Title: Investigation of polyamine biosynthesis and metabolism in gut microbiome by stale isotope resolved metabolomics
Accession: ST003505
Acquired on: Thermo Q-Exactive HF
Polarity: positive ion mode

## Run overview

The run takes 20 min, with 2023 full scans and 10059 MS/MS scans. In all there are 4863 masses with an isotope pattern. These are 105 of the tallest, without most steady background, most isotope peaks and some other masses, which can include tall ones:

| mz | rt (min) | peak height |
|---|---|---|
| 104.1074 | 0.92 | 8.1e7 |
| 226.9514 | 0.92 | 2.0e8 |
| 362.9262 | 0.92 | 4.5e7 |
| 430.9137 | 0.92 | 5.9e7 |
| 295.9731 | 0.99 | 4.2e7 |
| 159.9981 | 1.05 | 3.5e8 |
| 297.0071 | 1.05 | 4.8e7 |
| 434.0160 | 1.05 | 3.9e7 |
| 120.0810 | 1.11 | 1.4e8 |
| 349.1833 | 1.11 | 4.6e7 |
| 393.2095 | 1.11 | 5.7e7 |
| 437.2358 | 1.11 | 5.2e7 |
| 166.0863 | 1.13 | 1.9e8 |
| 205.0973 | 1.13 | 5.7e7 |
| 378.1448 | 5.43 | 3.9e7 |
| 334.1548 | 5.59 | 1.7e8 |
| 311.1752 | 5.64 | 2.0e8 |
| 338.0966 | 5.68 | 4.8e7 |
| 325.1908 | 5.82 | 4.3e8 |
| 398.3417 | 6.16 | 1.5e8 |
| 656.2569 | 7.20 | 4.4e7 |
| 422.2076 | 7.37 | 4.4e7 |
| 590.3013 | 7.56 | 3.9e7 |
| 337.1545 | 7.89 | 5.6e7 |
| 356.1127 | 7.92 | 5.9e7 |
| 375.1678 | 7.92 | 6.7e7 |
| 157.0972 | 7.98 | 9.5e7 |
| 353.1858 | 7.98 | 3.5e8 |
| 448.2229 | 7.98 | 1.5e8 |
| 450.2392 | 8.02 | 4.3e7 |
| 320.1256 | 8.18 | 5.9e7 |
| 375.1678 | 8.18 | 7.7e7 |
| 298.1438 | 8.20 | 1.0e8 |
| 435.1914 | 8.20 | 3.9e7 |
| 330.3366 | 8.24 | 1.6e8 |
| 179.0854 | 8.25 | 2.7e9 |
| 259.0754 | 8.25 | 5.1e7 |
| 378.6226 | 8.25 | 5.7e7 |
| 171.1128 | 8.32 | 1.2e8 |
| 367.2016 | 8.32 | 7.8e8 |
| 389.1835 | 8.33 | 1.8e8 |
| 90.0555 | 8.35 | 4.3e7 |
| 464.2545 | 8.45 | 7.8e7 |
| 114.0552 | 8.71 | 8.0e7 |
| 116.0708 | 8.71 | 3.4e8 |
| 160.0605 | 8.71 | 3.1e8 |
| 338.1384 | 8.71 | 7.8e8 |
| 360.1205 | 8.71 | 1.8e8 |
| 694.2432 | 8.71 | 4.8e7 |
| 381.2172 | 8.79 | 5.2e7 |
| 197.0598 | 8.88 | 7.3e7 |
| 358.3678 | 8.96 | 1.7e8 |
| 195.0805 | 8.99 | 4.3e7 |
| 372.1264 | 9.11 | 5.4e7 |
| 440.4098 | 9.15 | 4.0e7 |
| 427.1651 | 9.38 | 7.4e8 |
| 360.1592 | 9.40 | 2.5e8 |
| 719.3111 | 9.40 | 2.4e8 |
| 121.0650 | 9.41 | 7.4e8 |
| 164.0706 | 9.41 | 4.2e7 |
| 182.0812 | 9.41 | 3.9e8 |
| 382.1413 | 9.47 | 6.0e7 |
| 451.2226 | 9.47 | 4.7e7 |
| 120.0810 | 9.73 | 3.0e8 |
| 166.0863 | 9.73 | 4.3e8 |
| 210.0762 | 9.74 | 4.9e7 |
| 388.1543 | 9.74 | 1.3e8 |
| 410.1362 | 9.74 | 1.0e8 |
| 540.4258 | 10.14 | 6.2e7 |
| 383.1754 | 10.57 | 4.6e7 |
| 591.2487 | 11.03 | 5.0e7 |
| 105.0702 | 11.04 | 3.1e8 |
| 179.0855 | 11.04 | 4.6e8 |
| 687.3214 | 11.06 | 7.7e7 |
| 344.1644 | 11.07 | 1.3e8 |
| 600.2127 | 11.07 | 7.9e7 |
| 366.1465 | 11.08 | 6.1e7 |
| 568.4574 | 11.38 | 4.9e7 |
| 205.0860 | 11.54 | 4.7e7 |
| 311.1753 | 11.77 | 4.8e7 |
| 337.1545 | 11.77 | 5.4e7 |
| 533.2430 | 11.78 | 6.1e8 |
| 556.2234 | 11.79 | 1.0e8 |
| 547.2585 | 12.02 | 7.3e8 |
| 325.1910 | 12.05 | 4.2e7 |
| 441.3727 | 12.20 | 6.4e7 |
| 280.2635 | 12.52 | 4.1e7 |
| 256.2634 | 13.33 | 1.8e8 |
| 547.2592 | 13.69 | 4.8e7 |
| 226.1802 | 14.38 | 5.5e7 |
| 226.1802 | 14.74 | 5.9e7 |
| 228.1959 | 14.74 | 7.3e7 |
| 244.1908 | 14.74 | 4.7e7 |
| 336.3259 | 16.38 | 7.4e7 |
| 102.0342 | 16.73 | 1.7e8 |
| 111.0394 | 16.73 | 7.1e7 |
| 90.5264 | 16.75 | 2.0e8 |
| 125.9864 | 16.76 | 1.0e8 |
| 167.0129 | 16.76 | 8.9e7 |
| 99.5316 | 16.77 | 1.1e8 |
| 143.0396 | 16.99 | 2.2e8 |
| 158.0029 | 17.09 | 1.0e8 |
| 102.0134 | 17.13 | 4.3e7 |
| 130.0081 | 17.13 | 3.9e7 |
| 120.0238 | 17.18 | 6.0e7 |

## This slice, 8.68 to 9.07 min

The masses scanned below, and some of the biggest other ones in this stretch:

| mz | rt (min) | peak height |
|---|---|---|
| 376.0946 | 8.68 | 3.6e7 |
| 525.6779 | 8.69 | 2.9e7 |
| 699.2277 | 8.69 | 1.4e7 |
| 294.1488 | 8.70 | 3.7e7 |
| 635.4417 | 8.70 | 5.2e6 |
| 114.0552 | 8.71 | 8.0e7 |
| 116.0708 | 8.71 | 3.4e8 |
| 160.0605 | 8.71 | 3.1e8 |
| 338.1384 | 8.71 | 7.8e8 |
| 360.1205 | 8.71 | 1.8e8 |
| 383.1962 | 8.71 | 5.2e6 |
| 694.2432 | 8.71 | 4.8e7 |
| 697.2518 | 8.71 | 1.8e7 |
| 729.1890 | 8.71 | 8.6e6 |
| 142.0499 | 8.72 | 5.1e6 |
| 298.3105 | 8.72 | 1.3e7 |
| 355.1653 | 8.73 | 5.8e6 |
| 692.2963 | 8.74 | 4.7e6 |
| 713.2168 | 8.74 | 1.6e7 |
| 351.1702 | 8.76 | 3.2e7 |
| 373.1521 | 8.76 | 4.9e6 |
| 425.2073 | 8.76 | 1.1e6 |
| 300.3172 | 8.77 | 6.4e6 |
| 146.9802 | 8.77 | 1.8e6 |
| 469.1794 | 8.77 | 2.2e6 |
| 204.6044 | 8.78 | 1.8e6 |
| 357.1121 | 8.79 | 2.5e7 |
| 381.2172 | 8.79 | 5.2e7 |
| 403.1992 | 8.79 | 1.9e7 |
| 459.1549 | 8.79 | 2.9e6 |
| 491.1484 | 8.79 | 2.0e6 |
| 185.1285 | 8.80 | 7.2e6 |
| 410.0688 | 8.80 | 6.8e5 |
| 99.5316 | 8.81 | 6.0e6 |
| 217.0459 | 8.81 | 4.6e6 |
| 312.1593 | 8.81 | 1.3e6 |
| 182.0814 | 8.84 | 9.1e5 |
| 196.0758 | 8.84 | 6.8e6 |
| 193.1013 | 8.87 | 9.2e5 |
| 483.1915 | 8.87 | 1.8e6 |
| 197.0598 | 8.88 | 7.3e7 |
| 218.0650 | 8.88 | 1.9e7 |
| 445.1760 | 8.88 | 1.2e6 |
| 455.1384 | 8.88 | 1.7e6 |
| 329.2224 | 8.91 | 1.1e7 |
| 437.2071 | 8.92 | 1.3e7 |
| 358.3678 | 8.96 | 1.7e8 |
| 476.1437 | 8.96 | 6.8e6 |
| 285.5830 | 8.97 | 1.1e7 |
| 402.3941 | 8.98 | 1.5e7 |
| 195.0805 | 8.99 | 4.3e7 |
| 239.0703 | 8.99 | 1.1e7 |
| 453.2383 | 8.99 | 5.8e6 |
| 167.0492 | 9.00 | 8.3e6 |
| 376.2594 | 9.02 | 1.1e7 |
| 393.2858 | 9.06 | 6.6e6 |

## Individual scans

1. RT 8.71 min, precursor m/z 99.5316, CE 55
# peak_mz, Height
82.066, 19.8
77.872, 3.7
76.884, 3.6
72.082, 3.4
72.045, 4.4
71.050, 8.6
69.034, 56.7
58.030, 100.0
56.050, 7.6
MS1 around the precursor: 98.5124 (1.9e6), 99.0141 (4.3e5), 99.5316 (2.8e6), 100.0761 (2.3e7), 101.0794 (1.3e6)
No formula scored well. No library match. The spectrum may be mixed.

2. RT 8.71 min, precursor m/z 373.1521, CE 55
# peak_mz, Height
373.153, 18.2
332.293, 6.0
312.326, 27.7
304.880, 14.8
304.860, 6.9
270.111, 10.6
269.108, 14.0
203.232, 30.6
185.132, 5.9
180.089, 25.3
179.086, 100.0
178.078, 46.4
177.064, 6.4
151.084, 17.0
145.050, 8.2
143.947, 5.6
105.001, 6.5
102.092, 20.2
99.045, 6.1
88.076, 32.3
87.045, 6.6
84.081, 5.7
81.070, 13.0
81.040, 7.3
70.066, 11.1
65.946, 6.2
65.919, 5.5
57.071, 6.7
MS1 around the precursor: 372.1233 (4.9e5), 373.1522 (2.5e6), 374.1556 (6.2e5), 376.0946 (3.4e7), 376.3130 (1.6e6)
Ion C21H22N2NaO3+, likely [M+Na]+ of C21H22N2O3; structure open. (p = 0.74) Likely class: Fluorenes. Another ion of the same compound would help confirm this.

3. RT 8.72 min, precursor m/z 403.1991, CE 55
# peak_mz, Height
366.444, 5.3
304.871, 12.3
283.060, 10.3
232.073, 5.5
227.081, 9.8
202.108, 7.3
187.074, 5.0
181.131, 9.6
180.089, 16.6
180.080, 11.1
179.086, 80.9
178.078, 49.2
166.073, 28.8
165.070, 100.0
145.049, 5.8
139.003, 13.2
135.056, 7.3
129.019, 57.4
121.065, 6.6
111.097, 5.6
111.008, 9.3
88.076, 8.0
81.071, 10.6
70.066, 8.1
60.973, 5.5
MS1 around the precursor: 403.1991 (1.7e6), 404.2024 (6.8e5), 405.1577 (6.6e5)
Ion C23H28N2NaO3+, likely [M+Na]+ of C23H28N2O3; structure open. (p = 0.87) Likely class: Fluorenes. Another ion of the same compound would help confirm this.

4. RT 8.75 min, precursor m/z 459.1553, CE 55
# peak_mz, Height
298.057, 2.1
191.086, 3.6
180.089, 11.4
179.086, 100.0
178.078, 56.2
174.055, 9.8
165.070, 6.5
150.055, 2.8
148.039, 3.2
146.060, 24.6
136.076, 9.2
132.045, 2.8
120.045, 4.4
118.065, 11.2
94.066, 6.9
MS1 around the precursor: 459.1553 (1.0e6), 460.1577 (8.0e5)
By mass alone: 146.060 C9H8NO+, 136.076 C8H10NO+, 118.065 C8H8N+, 94.066 C6H8N+. No formula scored well. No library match.

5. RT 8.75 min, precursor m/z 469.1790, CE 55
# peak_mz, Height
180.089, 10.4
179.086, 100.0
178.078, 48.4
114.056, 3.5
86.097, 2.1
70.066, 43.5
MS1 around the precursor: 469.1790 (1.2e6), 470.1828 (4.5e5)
Composition C25H29N2O5S+; not identified further. (p = 0.95)

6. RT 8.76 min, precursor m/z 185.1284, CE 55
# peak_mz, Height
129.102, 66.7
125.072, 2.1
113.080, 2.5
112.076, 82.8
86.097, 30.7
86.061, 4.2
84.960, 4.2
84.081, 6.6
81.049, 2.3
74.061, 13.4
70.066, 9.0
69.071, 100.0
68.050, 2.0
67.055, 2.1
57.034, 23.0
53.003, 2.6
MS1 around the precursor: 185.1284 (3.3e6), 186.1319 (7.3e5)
Peaks explained: 112.076 C6H10NO+, 69.071 C5H9+. Ion C9H17N2O2+, likely [M+H]+ of C9H16N2O2; structure open. (p = 0.76)

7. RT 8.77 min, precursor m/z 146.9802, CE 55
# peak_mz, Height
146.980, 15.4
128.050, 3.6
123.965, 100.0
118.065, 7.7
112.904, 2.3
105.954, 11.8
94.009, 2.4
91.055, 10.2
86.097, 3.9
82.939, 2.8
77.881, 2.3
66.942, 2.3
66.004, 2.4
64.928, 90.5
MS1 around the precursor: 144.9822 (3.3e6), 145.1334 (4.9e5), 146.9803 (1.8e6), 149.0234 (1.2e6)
Likely inorganic or metal-containing ion. (p = 0.80)

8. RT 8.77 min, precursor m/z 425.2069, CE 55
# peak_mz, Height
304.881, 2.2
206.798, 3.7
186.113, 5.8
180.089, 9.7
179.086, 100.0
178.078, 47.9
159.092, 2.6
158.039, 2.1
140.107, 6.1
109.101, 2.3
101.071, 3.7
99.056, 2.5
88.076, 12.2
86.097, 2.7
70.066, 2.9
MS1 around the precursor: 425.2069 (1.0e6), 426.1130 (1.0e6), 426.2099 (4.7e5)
Assigned ions: 186.113 C9H16NO3+, 179.086 C14H11+, 140.107 C8H14NO+, 88.076 C4H10NO+. [M+H]+ of C24H28N2O5; a weak lead is CC(=O)N(C)CCCCC(NC(=O)OCC1c2ccccc2-c2ccccc21)C(=O)O or something close to it. (p = 0.51)

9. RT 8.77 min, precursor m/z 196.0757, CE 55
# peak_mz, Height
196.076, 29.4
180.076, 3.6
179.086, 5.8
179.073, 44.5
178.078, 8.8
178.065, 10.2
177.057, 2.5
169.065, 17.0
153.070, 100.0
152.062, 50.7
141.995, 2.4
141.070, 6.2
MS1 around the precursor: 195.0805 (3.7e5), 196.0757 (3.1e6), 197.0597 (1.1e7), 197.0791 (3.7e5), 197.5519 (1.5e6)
Peaks explained: 178.065 C13H8N+, 169.065 C12H9O+, 153.070 C12H9+, 141.070 C11H9+. Ion C13H10NO+, likely [M+H]+ of C13H9NO; structure open. (p = 0.82).
Candidates for C13H9NO [M+H]+, with the chance of each:
N-fluoren-9-ylidenehydroxylamine, ON=C1c2ccccc2-c2ccccc21 (13%)
4-phenylbenzonitrile oxide, [O-][N+]#Cc1ccc(-c2ccccc2)cc1 (10%)
none of these (77%)

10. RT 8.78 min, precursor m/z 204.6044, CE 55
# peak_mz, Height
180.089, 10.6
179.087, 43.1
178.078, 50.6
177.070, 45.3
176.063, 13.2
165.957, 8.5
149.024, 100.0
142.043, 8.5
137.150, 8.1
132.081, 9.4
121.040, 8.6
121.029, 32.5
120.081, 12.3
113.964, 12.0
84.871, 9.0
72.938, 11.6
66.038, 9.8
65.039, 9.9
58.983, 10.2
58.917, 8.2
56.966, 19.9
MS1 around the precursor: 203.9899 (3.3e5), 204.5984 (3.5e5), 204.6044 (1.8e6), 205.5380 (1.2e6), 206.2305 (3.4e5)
No formula scored well. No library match.

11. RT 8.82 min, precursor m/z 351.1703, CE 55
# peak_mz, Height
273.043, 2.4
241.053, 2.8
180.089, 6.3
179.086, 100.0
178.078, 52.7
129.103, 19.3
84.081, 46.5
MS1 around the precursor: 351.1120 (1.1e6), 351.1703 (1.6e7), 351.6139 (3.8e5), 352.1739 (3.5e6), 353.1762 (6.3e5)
Appears at about the same time as scan 2, and the two masses fit one molecule, C21H22N2O3, as [M+Na]+ there and [M+H]+ here. The ion is then C21H23N2O3+.
Candidates, with the chance of each:
9H-fluoren-9-ylmethyl N-[(3S)-2-oxoazepan-3-yl]carbamate, O=C(NC1CCCCNC1=O)OCC1c2ccccc2-c2ccccc21 as [M+H]+ (43%)
Fmoc-Lys-OH, NCCCCC(NC(=O)OCC1c2ccccc2-c2ccccc21)C(=O)O as [M+H-H2O]+ (16%)
none of these (41%)

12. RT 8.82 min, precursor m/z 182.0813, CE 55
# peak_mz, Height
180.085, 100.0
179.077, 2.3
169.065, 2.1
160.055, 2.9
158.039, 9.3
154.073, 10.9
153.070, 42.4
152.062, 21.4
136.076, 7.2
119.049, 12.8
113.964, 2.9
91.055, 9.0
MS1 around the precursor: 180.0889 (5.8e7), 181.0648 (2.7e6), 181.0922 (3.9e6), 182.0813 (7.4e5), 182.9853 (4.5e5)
Peaks explained: 136.076 C8H10NO+, 119.049 C8H7O+, 91.055 C7H7+. Ion formula probably C9H12NO3+. Some main peaks are unassigned, so the spectrum may be mixed.

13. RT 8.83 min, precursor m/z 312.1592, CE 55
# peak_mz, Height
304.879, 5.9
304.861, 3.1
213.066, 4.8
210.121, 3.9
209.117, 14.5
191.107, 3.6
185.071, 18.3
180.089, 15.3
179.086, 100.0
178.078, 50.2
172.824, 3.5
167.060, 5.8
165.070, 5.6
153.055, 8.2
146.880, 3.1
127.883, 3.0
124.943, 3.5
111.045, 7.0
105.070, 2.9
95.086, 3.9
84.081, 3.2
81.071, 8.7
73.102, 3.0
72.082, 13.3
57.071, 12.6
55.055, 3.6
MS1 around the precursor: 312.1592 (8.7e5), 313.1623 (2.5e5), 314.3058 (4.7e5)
Fragment formulas: 209.117 C12H17O3+, 179.086 C14H11+, 72.082 C4H10N+. Ion C19H22NO3+, likely [M+H]+ of C19H21NO3; structure open. (p = 0.91) Likely class: Fluorenes.

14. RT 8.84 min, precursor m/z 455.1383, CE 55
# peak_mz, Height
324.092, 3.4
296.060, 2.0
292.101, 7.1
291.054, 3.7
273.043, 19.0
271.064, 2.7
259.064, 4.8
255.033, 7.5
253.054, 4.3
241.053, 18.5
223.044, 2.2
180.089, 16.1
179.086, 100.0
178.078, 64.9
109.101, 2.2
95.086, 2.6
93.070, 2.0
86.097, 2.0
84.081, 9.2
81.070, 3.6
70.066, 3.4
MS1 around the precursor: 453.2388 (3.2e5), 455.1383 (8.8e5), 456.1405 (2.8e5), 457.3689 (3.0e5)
Formula candidates: C22H23N4O5S+ 0.57. Top candidate: [M+H]+ of C22H22N4O5S. If C22H23N4O5S+: assigned product ions: 259.064 C11H15O5S+, 255.033 C11H11O5S+, 241.053 C11H13O4S+, 84.081 C5H10N+. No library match.

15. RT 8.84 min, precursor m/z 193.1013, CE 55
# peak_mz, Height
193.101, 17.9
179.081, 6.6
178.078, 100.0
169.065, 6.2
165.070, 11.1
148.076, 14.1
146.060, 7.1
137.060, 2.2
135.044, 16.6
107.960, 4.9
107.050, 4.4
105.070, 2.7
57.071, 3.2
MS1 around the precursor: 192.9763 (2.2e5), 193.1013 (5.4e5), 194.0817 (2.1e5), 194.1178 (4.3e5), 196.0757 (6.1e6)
Composition C15H13+; not identified further. (p = 0.96).
Candidates for C15H14O [M+H-H2O]+, with the chance of each:
10-methyl-9,10-dihydroanthracen-9-ol, CC1c2ccccc2C(O)c2ccccc21 (9%)
p-Methoxystilbene, COc1ccc(C=Cc2ccccc2)cc1 (7%)
none of these (84%)

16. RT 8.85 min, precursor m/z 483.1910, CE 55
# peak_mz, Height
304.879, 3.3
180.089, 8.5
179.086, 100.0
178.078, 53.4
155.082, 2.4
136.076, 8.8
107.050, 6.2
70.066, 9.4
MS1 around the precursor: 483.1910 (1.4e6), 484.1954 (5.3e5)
Assigned ions: 179.086 C14H11+, 136.076 C8H10NO+, 107.050 C7H7O+, 70.066 C4H8N+. Ion C29H27N2O5+, likely [M+H]+ of C29H26N2O5; structure open. (p = 0.79).
Candidates for C29H26N2O5 [M+H]+, with the chance of each:
O=C1C(Cc2ccc(O)cc2)N(C(=O)OCC2c3ccccc3-c3ccccc32)C(=O)C2CCCN12 (in silico) (19%)
none of these (81%)

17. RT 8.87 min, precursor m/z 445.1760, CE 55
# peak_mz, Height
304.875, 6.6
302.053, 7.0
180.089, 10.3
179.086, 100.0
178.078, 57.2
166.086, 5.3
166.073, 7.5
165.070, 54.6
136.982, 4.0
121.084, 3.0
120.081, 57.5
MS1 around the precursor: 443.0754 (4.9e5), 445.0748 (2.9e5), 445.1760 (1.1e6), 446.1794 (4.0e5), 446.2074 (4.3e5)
Peaks explained: 179.086 C14H11+, 166.086 C9H12NO2+, 165.070 C13H9+, 120.081 C8H10N+. Ion C26H25N2O5+, likely [M+H]+ of C26H24N2O5; structure open. (p = 0.99). Likely class: Carboxylic acids and derivatives.
Candidates for C26H24N2O5 [M+H]+, with the chance of each:
O=C(CNC(=O)OCC1c2ccccc2-c2ccccc21)NC(Cc1ccccc1)C(=O)O (44%)
O=C(O)CNC(=O)C(Cc1ccccc1)NC(=O)OCC1c2ccccc2-c2ccccc21 (5%)
none of these (51%)

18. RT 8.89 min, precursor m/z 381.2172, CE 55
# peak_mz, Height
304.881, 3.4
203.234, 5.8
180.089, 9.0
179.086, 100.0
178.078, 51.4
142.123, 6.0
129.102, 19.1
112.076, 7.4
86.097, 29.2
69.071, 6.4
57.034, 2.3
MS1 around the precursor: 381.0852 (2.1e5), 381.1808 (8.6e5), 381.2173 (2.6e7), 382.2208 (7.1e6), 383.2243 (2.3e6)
Comes out with scan 3, and together they fit one molecule, C23H28N2O3, as [M+Na]+ there and [M+H]+ here. So this ion is probably C23H29N2O3+.
Candidates for C23H28N2O3 [M+H]+, with the chance of each:
CCC(=O)NCCCCCNC(=O)OCC1c2ccccc2-c2ccccc21 (in silico) (21%)
none of these (79%)

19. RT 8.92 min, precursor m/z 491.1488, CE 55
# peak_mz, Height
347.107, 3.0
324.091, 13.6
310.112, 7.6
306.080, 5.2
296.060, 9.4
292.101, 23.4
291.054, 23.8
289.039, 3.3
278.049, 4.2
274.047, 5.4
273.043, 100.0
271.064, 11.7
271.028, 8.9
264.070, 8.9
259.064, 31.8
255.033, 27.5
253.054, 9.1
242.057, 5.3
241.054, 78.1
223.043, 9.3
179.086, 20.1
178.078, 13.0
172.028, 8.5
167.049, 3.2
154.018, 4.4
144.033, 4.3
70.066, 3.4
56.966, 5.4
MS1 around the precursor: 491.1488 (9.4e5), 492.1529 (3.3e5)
Formula candidates: C23H27N2O8S+ 0.21. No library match.

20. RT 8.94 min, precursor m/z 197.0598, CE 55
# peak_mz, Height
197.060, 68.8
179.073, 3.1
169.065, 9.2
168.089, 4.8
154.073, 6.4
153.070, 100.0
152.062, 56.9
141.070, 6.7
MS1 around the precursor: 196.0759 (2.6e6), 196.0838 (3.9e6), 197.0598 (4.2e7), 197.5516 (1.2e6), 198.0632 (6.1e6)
Composition C13H9O2+; not identified further. (p = 1.00)

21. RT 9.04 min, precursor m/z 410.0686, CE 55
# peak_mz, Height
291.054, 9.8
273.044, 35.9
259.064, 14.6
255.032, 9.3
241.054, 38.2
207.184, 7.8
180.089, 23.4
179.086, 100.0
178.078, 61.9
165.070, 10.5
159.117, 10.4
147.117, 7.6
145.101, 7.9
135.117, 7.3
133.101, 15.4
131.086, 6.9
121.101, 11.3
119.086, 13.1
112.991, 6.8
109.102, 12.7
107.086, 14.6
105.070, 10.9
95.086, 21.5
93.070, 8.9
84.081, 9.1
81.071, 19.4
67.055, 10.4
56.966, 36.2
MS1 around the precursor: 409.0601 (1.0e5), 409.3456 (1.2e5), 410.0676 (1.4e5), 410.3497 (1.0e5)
By mass alone: 133.101 C10H13+, 119.086 C9H11+, 107.086 C8H11+, 95.086 C7H11+, 81.071 C6H9+. Formula candidates: C13H20N3O8S2+ 0.41. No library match. The spectrum may be mixed.

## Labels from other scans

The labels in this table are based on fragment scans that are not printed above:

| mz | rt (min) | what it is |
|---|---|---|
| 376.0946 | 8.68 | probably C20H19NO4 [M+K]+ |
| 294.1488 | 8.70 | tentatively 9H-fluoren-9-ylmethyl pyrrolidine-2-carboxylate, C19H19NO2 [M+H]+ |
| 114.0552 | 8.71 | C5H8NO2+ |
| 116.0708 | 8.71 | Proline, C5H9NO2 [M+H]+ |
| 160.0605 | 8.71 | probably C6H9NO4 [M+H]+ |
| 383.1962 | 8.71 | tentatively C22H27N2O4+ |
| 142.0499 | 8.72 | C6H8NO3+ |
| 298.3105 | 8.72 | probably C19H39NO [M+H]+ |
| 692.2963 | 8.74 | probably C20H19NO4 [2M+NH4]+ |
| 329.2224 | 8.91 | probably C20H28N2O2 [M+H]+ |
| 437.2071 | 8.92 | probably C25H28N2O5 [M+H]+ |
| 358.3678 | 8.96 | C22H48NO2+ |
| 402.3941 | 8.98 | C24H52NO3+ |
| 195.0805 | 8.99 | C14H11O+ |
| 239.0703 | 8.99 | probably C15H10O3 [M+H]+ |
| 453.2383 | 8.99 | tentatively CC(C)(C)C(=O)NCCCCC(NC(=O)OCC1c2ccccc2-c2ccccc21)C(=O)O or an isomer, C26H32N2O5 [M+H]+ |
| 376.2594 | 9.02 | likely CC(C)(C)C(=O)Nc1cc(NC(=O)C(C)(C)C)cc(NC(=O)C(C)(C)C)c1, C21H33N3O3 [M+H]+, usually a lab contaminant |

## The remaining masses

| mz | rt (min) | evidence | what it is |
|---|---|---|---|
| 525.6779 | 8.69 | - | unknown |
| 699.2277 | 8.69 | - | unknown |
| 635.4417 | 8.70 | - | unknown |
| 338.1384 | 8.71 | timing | probably [M+H]+ of the molecule that gives 376.0946 (C20H19NO4) |
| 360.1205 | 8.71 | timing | probably [M+Na]+ of the molecule that gives 376.0946 (C20H19NO4) |
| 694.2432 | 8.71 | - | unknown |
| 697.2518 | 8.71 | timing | probably [2M+Na]+ of the molecule that gives 692.2963 (C20H19NO4) |
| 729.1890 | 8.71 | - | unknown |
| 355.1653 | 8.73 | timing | probably [M+NH4]+ of the molecule that gives 376.0946 (C20H19NO4) |
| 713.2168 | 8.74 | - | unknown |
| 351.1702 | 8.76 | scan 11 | probably C21H22N2O3 [M+H]+ |
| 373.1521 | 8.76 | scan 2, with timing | probably [M+Na]+ of the molecule that gives 351.1702 (C21H22N2O3) |
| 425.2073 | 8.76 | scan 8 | tentatively CC(=O)N(C)CCCCC(NC(=O)OCC1c2ccccc2-c2ccccc21)C(=O)O or an isomer, C24H28N2O5 [M+H]+ |
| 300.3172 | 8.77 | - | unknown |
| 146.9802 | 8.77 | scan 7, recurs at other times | probably an inorganic or metal-containing ion (perhaps background, or a peak's tail) |
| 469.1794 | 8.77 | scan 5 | C25H29N2O5S+ |
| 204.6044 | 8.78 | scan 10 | unknown |
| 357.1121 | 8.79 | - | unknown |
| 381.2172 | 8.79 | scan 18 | probably C23H28N2O3 [M+H]+ |
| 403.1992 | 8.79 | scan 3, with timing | probably [M+Na]+ of the molecule that gives 381.2172 (C23H28N2O3) |
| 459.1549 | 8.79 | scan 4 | unknown |
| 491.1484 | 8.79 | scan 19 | unknown |
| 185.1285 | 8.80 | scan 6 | probably C9H16N2O2 [M+H]+ |
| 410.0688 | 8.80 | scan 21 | unknown |
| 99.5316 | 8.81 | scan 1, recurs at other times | unknown (perhaps background, or a peak's tail) |
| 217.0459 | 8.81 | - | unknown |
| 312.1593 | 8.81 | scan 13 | probably C19H21NO3 [M+H]+ |
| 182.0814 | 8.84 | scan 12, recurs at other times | tentatively C9H12NO3+ (the spectrum may be mixed) (perhaps background, or a peak's tail) |
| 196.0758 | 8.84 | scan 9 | probably C13H9NO [M+H]+ |
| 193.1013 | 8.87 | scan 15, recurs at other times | C15H13+ (perhaps background, or a peak's tail) |
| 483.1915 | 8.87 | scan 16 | probably C29H26N2O5 [M+H]+ |
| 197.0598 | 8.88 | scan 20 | C13H9O2+ |
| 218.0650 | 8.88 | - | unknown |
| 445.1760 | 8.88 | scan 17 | probably C26H24N2O5 [M+H]+ |
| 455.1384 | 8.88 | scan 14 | unknown |
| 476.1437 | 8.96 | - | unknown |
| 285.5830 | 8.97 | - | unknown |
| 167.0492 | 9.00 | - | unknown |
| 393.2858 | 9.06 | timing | probably [M+NH4]+ of the molecule that gives 376.2594 (C21H33N3O3), usually a lab contaminant |

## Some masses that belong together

- At 8.68 min, 4 masses probably come from one molecule, C20H19NO4: 376.0946 [M+K]+, 338.1384 [M+H]+, 360.1205 [M+Na]+ and 355.1653 [M+NH4]+.
- At 8.74 min, 2 masses probably come from one molecule, C20H19NO4: 692.2963 [2M+NH4]+ and 697.2518 [2M+Na]+.
- At 8.76 min, 2 masses probably come from one molecule, C21H22N2O3: 351.1702 [M+H]+ and 373.1521 [M+Na]+.
- At 8.79 min, 2 masses probably come from one molecule, C23H28N2O3: 381.2172 [M+H]+ and 403.1992 [M+Na]+.
- At 9.02 min, 2 masses probably come from one molecule, likely CC(C)(C)C(=O)Nc1cc(NC(=O)C(C)(C)C)cc(NC(=O)C(C)(C)C)c1 (C21H33N3O3), usually a lab contaminant: 376.2594 [M+H]+ and 393.2858 [M+NH4]+.